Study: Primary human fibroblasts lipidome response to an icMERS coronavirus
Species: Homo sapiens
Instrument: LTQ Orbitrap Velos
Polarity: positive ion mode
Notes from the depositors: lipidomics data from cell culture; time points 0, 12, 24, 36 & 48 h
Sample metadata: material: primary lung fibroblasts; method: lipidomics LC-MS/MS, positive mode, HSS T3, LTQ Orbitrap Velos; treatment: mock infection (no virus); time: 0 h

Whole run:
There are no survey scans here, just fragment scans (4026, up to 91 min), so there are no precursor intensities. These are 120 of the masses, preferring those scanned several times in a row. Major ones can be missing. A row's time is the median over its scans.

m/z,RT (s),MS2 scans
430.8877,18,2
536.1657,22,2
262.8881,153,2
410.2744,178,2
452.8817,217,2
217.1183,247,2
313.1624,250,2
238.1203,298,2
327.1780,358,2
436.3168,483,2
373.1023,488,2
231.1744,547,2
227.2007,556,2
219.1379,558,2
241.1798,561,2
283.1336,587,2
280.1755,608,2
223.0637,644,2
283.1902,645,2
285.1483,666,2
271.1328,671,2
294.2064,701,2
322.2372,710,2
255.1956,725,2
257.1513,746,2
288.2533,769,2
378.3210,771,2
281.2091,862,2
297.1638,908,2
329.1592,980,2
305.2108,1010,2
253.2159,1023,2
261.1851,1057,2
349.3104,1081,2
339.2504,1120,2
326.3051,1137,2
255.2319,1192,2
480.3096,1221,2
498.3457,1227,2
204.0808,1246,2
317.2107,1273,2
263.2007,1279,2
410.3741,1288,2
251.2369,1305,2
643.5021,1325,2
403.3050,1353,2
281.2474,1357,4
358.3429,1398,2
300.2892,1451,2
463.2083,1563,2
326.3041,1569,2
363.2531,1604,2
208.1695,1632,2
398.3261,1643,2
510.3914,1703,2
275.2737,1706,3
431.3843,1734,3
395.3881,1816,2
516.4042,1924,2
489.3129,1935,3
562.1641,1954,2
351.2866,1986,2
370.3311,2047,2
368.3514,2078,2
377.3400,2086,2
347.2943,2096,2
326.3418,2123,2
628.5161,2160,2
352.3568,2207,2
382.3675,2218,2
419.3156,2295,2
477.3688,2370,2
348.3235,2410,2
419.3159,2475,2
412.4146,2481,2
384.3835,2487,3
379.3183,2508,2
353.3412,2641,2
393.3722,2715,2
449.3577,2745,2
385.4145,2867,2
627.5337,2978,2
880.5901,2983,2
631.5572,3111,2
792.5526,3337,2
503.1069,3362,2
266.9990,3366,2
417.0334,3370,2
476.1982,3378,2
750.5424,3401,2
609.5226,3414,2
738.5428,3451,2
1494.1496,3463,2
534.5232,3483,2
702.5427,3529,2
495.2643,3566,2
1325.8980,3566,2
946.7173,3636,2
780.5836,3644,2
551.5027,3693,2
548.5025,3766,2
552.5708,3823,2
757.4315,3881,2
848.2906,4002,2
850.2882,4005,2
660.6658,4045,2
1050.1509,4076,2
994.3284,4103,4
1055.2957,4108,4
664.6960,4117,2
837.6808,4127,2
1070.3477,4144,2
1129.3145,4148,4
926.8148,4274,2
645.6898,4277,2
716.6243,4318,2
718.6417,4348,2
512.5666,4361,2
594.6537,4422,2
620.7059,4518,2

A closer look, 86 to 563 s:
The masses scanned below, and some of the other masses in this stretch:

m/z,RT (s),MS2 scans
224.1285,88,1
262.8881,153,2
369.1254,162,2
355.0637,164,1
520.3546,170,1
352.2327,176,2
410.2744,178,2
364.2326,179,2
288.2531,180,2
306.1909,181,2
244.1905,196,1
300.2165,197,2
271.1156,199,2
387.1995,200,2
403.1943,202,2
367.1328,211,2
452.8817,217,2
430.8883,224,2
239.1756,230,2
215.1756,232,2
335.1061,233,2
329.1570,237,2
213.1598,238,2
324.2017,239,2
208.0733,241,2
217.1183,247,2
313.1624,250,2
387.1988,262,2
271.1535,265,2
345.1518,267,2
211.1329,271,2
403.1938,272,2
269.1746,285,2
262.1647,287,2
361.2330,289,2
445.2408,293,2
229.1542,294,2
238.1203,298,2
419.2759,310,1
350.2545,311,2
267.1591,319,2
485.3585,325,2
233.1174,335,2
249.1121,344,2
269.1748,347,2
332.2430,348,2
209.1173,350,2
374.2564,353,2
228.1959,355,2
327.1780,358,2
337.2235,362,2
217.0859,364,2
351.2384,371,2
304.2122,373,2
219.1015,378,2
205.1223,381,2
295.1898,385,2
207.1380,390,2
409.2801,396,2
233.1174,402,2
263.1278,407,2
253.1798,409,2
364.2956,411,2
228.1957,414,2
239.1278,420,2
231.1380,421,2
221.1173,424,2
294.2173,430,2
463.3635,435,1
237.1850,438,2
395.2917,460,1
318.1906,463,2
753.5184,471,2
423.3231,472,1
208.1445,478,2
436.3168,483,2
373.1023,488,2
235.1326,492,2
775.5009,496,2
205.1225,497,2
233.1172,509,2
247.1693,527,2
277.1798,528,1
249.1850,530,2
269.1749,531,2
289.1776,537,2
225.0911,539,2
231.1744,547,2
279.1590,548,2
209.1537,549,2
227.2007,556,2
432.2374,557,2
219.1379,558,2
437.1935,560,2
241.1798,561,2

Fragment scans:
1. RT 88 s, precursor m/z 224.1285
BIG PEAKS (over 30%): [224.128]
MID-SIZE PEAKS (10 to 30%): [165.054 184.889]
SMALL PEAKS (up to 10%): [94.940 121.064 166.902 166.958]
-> Mass differences fit C3H9N to 165.054. Small ions: 121.064 C8H9O+.

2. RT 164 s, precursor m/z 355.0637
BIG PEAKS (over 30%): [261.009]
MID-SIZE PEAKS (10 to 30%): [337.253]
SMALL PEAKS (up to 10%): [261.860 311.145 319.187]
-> Formula candidates: C8H20O13P+ 0.34.

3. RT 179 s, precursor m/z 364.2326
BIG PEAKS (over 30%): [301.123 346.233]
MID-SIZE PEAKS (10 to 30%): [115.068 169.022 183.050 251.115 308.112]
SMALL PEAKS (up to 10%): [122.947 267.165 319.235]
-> Composition C17H34NO7+; not identified further. A better scan would help confirm this. Much of the strong signal is not assigned to this ion.

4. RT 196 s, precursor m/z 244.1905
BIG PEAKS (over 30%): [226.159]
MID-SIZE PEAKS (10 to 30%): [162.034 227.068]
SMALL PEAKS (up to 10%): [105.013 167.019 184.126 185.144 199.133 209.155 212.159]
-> Composition C13H26NO3+; not identified further. A better scan would help confirm this. Much of the strong signal is not assigned to this ion.

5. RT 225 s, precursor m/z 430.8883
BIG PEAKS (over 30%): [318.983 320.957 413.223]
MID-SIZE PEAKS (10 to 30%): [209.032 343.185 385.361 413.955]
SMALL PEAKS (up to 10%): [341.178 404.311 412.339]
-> Reads as inorganic or metal-containing ion. A better scan would help confirm this.

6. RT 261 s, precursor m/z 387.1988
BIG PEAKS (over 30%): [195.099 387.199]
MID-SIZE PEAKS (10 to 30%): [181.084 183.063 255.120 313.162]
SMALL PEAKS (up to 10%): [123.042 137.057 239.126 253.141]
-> Likely formula C17H32O8 ([M+Na]+, ion C17H32NaO8+).
Peak formulas, by exact mass: 387.199 = precursor; 313.162 = C14H26NaO6+ loss of C3H6O2; 255.120 = C11H20NaO5+; 253.141 = C12H22NaO4+; 239.126 = C11H20NaO4+; 195.099 = C9H16NaO3+; 183.063 = C7H12NaO4+; 181.084 = C8H14NaO3+; 137.057 = C6H10NaO2+; 123.042 = C5H8NaO2+

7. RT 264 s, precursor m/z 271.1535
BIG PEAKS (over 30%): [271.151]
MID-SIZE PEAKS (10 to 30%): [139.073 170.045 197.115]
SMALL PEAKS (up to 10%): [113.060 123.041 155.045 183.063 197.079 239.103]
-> Small ions: 113.060 C6H9O2+.

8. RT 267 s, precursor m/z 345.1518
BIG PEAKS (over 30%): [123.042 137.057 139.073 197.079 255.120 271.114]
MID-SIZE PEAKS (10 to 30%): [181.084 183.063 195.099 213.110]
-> Likely formula C14H26O8 ([M+Na]+, ion C14H26NaO8+).
Peak formulas, by exact mass: 271.114 = C11H20NaO6+ loss of C3H6O2; 255.120 = C11H20NaO5+ loss of C3H6O3; 213.110 = C9H18NaO4+; 197.079 = C8H14NaO4+; 195.099 = C9H16NaO3+; 183.063 = C7H12NaO4+; 181.084 = C8H14NaO3+; 139.073 = C6H12NaO2+; 137.057 = C6H10NaO2+; 123.042 = C5H8NaO2+

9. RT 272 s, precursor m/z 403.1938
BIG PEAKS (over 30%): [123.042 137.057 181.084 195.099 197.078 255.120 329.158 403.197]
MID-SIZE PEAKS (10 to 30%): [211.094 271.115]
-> Formula candidates: C17H32NaO9+ 0.14.

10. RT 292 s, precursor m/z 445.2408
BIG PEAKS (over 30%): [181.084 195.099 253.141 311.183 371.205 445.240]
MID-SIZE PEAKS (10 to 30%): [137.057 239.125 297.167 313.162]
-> Best ion formula, uncertain: C20H38NaO9+.
Peak formulas, by exact mass: 445.240 = precursor; 313.162 = C14H26NaO6+; 311.183 = C15H28NaO5+; 297.167 = C14H26NaO5+; 253.141 = C12H22NaO4+; 239.125 = C11H20NaO4+; 195.099 = C9H16NaO3+; 181.084 = C8H14NaO3+; 137.057 = C6H10NaO2+

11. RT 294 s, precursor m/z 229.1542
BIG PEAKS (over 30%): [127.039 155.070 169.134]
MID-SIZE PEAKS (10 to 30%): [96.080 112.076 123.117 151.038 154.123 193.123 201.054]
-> Composition C11H21N2O3+; not identified further. A better scan would help confirm this.
Peak formulas, by exact mass: 169.134 = C9H17N2O+ loss of C2H4O2; 155.070 = C8H11O3+ loss of C3H10N2; 154.123 = C9H16NO+ loss of C2H5NO2; 127.039 = C6H7O3+; 123.117 = C9H15+; 112.076 = C6H10NO+; 96.080 = C6H10N+

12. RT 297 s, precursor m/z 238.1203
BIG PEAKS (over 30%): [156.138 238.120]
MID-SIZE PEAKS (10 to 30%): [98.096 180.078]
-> Formula candidates: C9H21NO4P+ 0.23. Small ions: 156.138 C9H18NO+, 98.096 C6H12N+.

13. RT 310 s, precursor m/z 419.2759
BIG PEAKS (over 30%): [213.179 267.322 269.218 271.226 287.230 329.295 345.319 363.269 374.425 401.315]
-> Not annotated.

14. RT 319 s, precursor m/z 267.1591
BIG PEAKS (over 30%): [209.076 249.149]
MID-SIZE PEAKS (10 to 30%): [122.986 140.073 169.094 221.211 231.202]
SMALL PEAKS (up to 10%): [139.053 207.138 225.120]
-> Likely formula C15H22O4 ([M+H]+, ion C15H23O4+). Much of the strong signal is not assigned to this ion.

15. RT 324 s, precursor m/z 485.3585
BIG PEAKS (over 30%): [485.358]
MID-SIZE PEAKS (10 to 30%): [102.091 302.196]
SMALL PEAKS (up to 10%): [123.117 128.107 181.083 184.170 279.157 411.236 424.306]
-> [M+H]+ of C26H48N2O6, probably CC1(C)CC(OC(=O)CCC(=O)OC2CC(C)(C)N(CCO)C(C)(C)C2)CC(C)(C)N1CCO.
Peak formulas, by exact mass: 485.358 = precursor; 302.196 = C15H28NO5+ (piece *OC(=O)CCC(=O)OC1CC(C)(C)N(CCO)C(C)(C)C1); 184.170 = C11H22NO+ (piece *C1CC(C)(C)N(CCO)C(C)(C)C1); 128.107 = C7H14NO+; 123.117 = C9H15+; 102.091 = C5H12NO+
Ranked candidates for C26H48N2O6 [M+H]+: 71% CC1(C)CC(OC(=O)CCC(=O)OC2CC(C)(C)N(CCO)C(C)(C)C2)CC(C)(C)N1CCO; 4% CCON1C(C)(C)CC(OC(=O)CCC(=O)OC2CC(C)(C)N(OCC)C(C)(C)C2)CC1(C)C; 25% none of these

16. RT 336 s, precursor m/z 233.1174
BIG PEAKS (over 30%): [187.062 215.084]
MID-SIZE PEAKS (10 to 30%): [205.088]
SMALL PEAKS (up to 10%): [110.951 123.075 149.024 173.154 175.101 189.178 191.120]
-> Composition C14H17O3+; not identified further. A better scan would help confirm this. Much of the strong signal is not assigned to this ion.

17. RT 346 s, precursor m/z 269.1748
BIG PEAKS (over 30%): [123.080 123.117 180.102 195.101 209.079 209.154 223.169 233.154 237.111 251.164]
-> Composition C15H25O4+; not identified further.
Peak formulas, by exact mass: 251.164 = C15H23O3+ loss of H2O; 233.154 = C15H21O2+ loss of 2 H2O; 223.169 = C14H23O2+ loss of CH2O2; 209.154 = C13H21O2+ loss of C2H4O2; 195.101 = C11H15O3+ loss of C4H10O; 123.117 = C9H15+; 123.080 = C8H11O+

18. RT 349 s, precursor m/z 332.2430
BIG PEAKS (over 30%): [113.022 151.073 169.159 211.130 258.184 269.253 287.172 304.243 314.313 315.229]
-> Best ion formula, uncertain: C17H34NO5+. Much of the strong signal is not assigned to this ion.

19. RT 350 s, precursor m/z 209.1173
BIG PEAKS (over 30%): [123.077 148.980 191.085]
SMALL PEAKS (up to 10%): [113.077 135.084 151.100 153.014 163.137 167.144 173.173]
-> Composition C12H17O3+; not identified further. A better scan would help confirm this. Much of the strong signal is not assigned to this ion.

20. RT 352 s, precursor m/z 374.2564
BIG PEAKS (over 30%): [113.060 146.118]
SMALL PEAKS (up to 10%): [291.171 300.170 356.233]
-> Small ions: 146.118 C7H16NO2+, 113.060 C6H9O2+.

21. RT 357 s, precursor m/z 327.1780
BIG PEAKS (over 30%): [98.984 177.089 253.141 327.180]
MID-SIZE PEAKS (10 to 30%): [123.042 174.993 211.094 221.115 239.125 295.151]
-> Mass differences fit CH4O to 295.151.

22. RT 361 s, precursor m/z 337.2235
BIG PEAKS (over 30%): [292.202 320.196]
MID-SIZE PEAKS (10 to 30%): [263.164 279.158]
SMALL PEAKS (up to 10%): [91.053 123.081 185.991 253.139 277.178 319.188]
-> Best ion formula, uncertain: C17H29N4O3+. A better scan would help confirm this.
Peak formulas, by exact mass: 320.196 = C17H26N3O3+ loss of NH3; 292.202 = C16H26N3O2+ loss of CH3NO; 279.158 = C14H21N3O3+•; 123.081 = C8H11O+; 91.053 = C7H7+

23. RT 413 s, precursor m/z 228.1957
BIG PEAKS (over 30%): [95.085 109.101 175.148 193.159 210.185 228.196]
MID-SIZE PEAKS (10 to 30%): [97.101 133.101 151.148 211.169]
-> Composition C13H26NO2+; not identified further. Likely class: Fatty Acyls.
Peak formulas, by exact mass: 228.196 = precursor; 211.169 = C13H23O2+ loss of NH3; 210.185 = C13H24NO+ loss of H2O; 193.159 = C13H21O+ loss of H2O + NH3; 175.148 = C13H19+ loss of 2 H2O + NH3; 151.148 = C11H19+ loss of C2H7NO2; 133.101 = C10H13+; 109.101 = C8H13+; 97.101 = C7H13+; 95.085 = C7H11+

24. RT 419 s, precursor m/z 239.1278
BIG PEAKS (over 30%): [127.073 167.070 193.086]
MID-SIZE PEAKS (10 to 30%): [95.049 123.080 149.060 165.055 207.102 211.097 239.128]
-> Best ion formula, uncertain: C13H19O4+.
Peak formulas, by exact mass: 239.128 = precursor; 211.097 = C11H15O4+ loss of C2H4; 207.102 = C12H15O3+ loss of CH4O; 193.086 = C11H13O3+ loss of C2H6O; 167.070 = C9H11O3+ loss of C4H8O; 165.055 = C9H9O3+ loss of C4H10O; 149.060 = C9H9O2+ loss of C4H10O2; 123.080 = C8H11O+; 95.049 = C6H7O+

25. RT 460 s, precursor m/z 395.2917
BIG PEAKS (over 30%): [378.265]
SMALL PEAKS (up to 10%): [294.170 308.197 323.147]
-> Mass differences fit NH3 to 378.265.

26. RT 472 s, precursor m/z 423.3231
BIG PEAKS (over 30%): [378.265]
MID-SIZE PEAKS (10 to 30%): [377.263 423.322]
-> Best ion formula, uncertain: C25H39N6+.
Peak formulas, by exact mass: 423.322 = precursor; 378.265 = C23H32N5+ loss of C2H7N

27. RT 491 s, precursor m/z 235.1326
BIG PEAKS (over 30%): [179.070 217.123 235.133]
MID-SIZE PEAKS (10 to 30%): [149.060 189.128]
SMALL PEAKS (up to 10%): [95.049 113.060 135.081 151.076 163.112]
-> Likely formula C14H18O3 ([M+H]+, ion C14H19O3+).
Peak formulas, by exact mass: 235.133 = precursor; 217.123 = C14H17O2+ loss of H2O; 189.128 = C13H17O+ loss of CH2O2; 179.070 = C10H11O3+ loss of C4H8; 163.112 = C11H15O+ loss of C3H4O2; 151.076 = C9H11O2+ loss of C5H8O; 149.060 = C9H9O2+ loss of C5H10O; 135.081 = C9H11O+; 113.060 = C6H9O2+; 95.049 = C6H7O+
Ranked candidates for C14H18O3 [M+H]+: 6% CCOc1ccc(C2(C(=O)O)CC2(C)C)cc1; 4% 3-(4-ethoxyphenyl)-4-methylpent-2-enoic acid, CCOc1ccc(C(=CC(=O)O)C(C)C)cc1; 90% none of these

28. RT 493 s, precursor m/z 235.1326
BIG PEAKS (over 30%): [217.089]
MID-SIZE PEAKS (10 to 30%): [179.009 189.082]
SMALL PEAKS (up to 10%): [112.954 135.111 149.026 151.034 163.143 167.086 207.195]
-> Best ion formula, uncertain: C14H19O3+. Much of the strong signal is not assigned to this ion.

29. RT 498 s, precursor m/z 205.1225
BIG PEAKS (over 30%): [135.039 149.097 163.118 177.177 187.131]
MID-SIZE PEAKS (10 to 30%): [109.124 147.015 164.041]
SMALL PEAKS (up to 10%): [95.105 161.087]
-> Composition C13H17O2+; not identified further. A better scan would help confirm this. Much of the strong signal is not assigned to this ion.

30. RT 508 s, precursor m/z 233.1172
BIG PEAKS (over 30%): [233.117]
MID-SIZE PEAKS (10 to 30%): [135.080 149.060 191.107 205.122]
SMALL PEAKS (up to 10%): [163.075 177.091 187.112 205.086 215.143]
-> Composition C14H17O3+; not identified further.
Peak formulas, by exact mass: 233.117 = precursor; 205.122 = C13H17O2+ loss of CO; 205.086 = C12H13O3+ loss of C2H4; 191.107 = C12H15O2+ loss of C2H2O; 187.112 = C13H15O+ loss of CH2O2; 177.091 = C11H13O2+ loss of C3H4O; 163.075 = C10H11O2+ loss of C4H6O; 149.060 = C9H9O2+ loss of C5H8O; 135.080 = C9H11O+ loss of C5H6O2

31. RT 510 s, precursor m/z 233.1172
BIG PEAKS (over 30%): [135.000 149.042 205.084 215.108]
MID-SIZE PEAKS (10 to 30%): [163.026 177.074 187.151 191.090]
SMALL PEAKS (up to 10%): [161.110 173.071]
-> Composition C14H17O3+; not identified further. A better scan would help confirm this.

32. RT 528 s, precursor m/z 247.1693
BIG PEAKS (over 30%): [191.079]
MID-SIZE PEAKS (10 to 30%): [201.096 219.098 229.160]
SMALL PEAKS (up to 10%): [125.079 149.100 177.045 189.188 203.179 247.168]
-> Composition C16H23O2+; not identified further. A better scan would help confirm this. Much of the strong signal is not assigned to this ion.

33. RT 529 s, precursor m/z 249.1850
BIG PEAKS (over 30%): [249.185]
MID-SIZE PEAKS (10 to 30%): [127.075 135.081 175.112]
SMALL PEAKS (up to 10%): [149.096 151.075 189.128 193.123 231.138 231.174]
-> Composition C16H25O2+; not identified further.
Peak formulas, by exact mass: 249.185 = precursor; 231.174 = C16H23O+ loss of H2O; 193.123 = C12H17O2+ loss of C4H8; 189.128 = C13H17O+ loss of C3H8O; 175.112 = C12H15O+ loss of C4H10O; 151.075 = C9H11O2+ loss of C7H14; 149.096 = C10H13O+; 135.081 = C9H11O+; 127.075 = C7H11O2+

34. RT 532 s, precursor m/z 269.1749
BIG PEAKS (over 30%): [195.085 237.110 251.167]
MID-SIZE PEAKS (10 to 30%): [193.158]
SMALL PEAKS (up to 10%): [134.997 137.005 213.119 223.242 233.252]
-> Composition C15H25O4+; not identified further. A better scan would help confirm this. Much of the strong signal is not assigned to this ion.

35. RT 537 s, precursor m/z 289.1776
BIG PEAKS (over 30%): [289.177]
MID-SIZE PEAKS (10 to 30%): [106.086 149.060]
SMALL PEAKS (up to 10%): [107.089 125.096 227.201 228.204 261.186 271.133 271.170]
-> Small ions: 125.096 C8H13O+, 106.086 C4H12NO2+.

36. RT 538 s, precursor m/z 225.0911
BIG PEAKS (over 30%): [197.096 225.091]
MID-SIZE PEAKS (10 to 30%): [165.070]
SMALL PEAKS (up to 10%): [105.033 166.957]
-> Tentatively methyl 2-hydroxy-2,2-diphenylacetate, COC(=O)C(O)(c1ccccc1)c1ccccc1 (C15H14O3, [M+H-H2O]+).
Peak formulas, by exact mass: 225.091 = precursor; 197.096 = C14H13O+ loss of CO; 165.070 = C13H9+ loss of C2H4O2; 105.033 = C7H5O+
Ranked candidates for C15H14O3 [M+H-H2O]+: 51% methyl 2-hydroxy-2,2-diphenylacetate, COC(=O)C(O)(c1ccccc1)c1ccccc1; 49% none of these

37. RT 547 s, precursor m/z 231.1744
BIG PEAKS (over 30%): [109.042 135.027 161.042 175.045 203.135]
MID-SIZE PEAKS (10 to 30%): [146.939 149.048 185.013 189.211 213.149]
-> Composition C16H23O+; not identified further. A better scan would help confirm this. Much of the strong signal is not assigned to this ion.

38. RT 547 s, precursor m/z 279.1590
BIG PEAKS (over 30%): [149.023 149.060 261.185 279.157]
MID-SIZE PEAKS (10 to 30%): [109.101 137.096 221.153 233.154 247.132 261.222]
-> Likely formula C16H22O4 ([M+H]+, ion C16H23O4+).
Peak formulas, by exact mass: 279.157 = precursor; 247.132 = C15H19O3+ loss of CH4O; 233.154 = C15H21O2+ loss of CH2O2; 221.153 = C14H21O2+ loss of C2H2O2; 149.060 = C9H9O2+; 149.023 = C8H5O3+; 137.096 = C9H13O+; 109.101 = C8H13+
Ranked candidates for C16H22O4 [M+H]+: 17% Dibutyl phthalate, CCCCOC(=O)c1ccccc1C(=O)OCCCC; 4% Diisobutyl phthalate, CC(C)COC(=O)c1ccccc1C(=O)OCC(C)C; 4% Octyl hydrogen phthalate, CCCCCCCCOC(=O)c1ccccc1C(=O)O; 4% COC(=O)C(C)CCC=C(C)c1ccc(C)c(O)c1O; 71% none of these

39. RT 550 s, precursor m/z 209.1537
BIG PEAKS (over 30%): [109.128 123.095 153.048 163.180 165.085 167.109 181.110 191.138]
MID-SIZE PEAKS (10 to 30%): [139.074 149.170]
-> Composition C13H21O2+; not identified further. A better scan would help confirm this. Much of the strong signal is not assigned to this ion.

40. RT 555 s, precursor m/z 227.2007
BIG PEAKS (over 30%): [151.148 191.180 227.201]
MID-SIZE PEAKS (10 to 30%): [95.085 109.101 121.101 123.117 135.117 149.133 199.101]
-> Likely formula C14H26O2 ([M+H]+, ion C14H27O2+).
Peak formulas, by exact mass: 227.201 = precursor; 191.180 = C14H23+ loss of 2 H2O; 151.148 = C11H19+ loss of C3H8O2; 149.133 = C11H17+; 123.117 = C9H15+; 121.101 = C9H13+; 109.101 = C8H13+; 95.085 = C7H11+

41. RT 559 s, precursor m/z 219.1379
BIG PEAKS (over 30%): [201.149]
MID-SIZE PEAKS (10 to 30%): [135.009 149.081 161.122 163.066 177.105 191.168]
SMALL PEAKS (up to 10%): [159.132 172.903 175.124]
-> Composition C14H19O2+; not identified further. A better scan would help confirm this. Much of the strong signal is not assigned to this ion.

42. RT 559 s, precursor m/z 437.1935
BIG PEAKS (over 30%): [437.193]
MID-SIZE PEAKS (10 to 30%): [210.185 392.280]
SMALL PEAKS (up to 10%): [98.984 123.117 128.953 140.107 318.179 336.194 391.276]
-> Small ions: 140.107 C8H14NO+, 123.117 C9H15+.

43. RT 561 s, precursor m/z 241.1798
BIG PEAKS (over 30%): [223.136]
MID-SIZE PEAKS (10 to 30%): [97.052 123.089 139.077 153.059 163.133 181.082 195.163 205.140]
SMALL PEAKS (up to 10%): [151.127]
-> Composition C14H25O3+; not identified further. A better scan would help confirm this. Much of the strong signal is not assigned to this ion.

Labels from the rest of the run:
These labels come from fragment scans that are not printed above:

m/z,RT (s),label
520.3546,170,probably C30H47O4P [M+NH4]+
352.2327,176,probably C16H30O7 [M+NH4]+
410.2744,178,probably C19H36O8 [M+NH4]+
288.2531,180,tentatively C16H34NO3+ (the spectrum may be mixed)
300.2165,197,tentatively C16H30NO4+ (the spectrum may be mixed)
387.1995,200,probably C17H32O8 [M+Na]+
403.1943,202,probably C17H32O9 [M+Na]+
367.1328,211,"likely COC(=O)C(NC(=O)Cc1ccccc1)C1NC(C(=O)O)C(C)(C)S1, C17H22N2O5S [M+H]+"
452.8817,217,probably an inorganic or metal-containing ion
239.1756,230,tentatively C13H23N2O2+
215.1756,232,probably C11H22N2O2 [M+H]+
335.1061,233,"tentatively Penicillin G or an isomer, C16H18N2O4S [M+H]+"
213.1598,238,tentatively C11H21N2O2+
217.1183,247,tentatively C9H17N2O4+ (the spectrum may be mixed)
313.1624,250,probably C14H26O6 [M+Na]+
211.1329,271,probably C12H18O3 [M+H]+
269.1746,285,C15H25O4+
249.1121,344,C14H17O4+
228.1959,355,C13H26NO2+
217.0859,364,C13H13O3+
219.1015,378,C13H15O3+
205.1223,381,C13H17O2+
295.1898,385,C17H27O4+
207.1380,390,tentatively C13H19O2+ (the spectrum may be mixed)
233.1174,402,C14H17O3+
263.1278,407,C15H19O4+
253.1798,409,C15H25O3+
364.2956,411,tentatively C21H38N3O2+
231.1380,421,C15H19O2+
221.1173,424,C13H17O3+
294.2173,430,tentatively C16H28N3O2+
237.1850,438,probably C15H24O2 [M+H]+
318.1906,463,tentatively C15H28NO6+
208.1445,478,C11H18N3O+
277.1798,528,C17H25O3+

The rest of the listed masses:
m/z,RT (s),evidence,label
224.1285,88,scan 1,unlabelled
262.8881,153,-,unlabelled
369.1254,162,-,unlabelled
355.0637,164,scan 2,unlabelled
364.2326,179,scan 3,probably C17H34NO7+ (the spectrum may be mixed)
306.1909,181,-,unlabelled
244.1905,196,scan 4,probably C13H26NO3+ (the spectrum may be mixed)
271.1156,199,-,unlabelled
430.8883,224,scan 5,probably an inorganic or metal-containing ion
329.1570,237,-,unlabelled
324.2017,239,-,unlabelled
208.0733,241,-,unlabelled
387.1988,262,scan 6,probably C17H32O8 [M+Na]+
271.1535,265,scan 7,unlabelled
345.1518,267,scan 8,probably C14H26O8 [M+Na]+
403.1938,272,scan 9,unlabelled
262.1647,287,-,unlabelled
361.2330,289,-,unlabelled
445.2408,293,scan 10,tentatively C20H38NaO9+
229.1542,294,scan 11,probably C11H21N2O3+
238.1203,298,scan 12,unlabelled
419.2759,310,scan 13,unlabelled
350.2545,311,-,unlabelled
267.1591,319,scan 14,probably C15H22O4 [M+H]+ (the spectrum may be mixed)
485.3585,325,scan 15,"likely CC1(C)CC(OC(=O)CCC(=O)OC2CC(C)(C)N(CCO)C(C)(C)C2)CC(C)(C)N1CCO, C26H48N2O6 [M+H]+, usually a lab contaminant"
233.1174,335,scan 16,probably C14H17O3+ (the spectrum may be mixed)
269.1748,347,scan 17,C15H25O4+
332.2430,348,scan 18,tentatively C17H34NO5+ (the spectrum may be mixed)
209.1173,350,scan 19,probably C12H17O3+ (the spectrum may be mixed)
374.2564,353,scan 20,unlabelled
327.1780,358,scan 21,unlabelled
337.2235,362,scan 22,tentatively C17H29N4O3+
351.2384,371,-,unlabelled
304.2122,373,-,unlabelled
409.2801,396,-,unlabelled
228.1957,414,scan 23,C13H26NO2+
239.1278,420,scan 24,tentatively C13H19O4+
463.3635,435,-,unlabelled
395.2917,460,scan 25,unlabelled
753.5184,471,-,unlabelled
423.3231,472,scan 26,tentatively C25H39N6+
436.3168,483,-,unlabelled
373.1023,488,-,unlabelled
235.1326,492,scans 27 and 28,probably C14H18O3 [M+H]+
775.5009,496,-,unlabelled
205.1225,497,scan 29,probably C13H17O2+ (the spectrum may be mixed)
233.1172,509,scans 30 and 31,C14H17O3+
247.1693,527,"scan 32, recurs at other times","probably C16H23O2+ (the spectrum may be mixed) (perhaps background, or a peak's tail)"
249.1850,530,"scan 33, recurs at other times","C16H25O2+ (perhaps background, or a peak's tail)"
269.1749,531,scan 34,probably C15H25O4+ (the spectrum may be mixed)
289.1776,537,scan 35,unlabelled
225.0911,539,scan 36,"tentatively methyl 2-hydroxy-2,2-diphenylacetate, C15H14O3 [M+H-H2O]+"
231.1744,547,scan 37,probably C16H23O+ (the spectrum may be mixed)
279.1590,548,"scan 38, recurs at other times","probably C16H22O4 [M+H]+ (perhaps background, or a peak's tail)"
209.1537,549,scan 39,probably C13H21O2+ (the spectrum may be mixed)
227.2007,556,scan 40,probably C14H26O2 [M+H]+
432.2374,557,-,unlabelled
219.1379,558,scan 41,probably C14H19O2+ (the spectrum may be mixed)
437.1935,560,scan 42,unlabelled
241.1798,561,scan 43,probably C14H25O3+ (the spectrum may be mixed)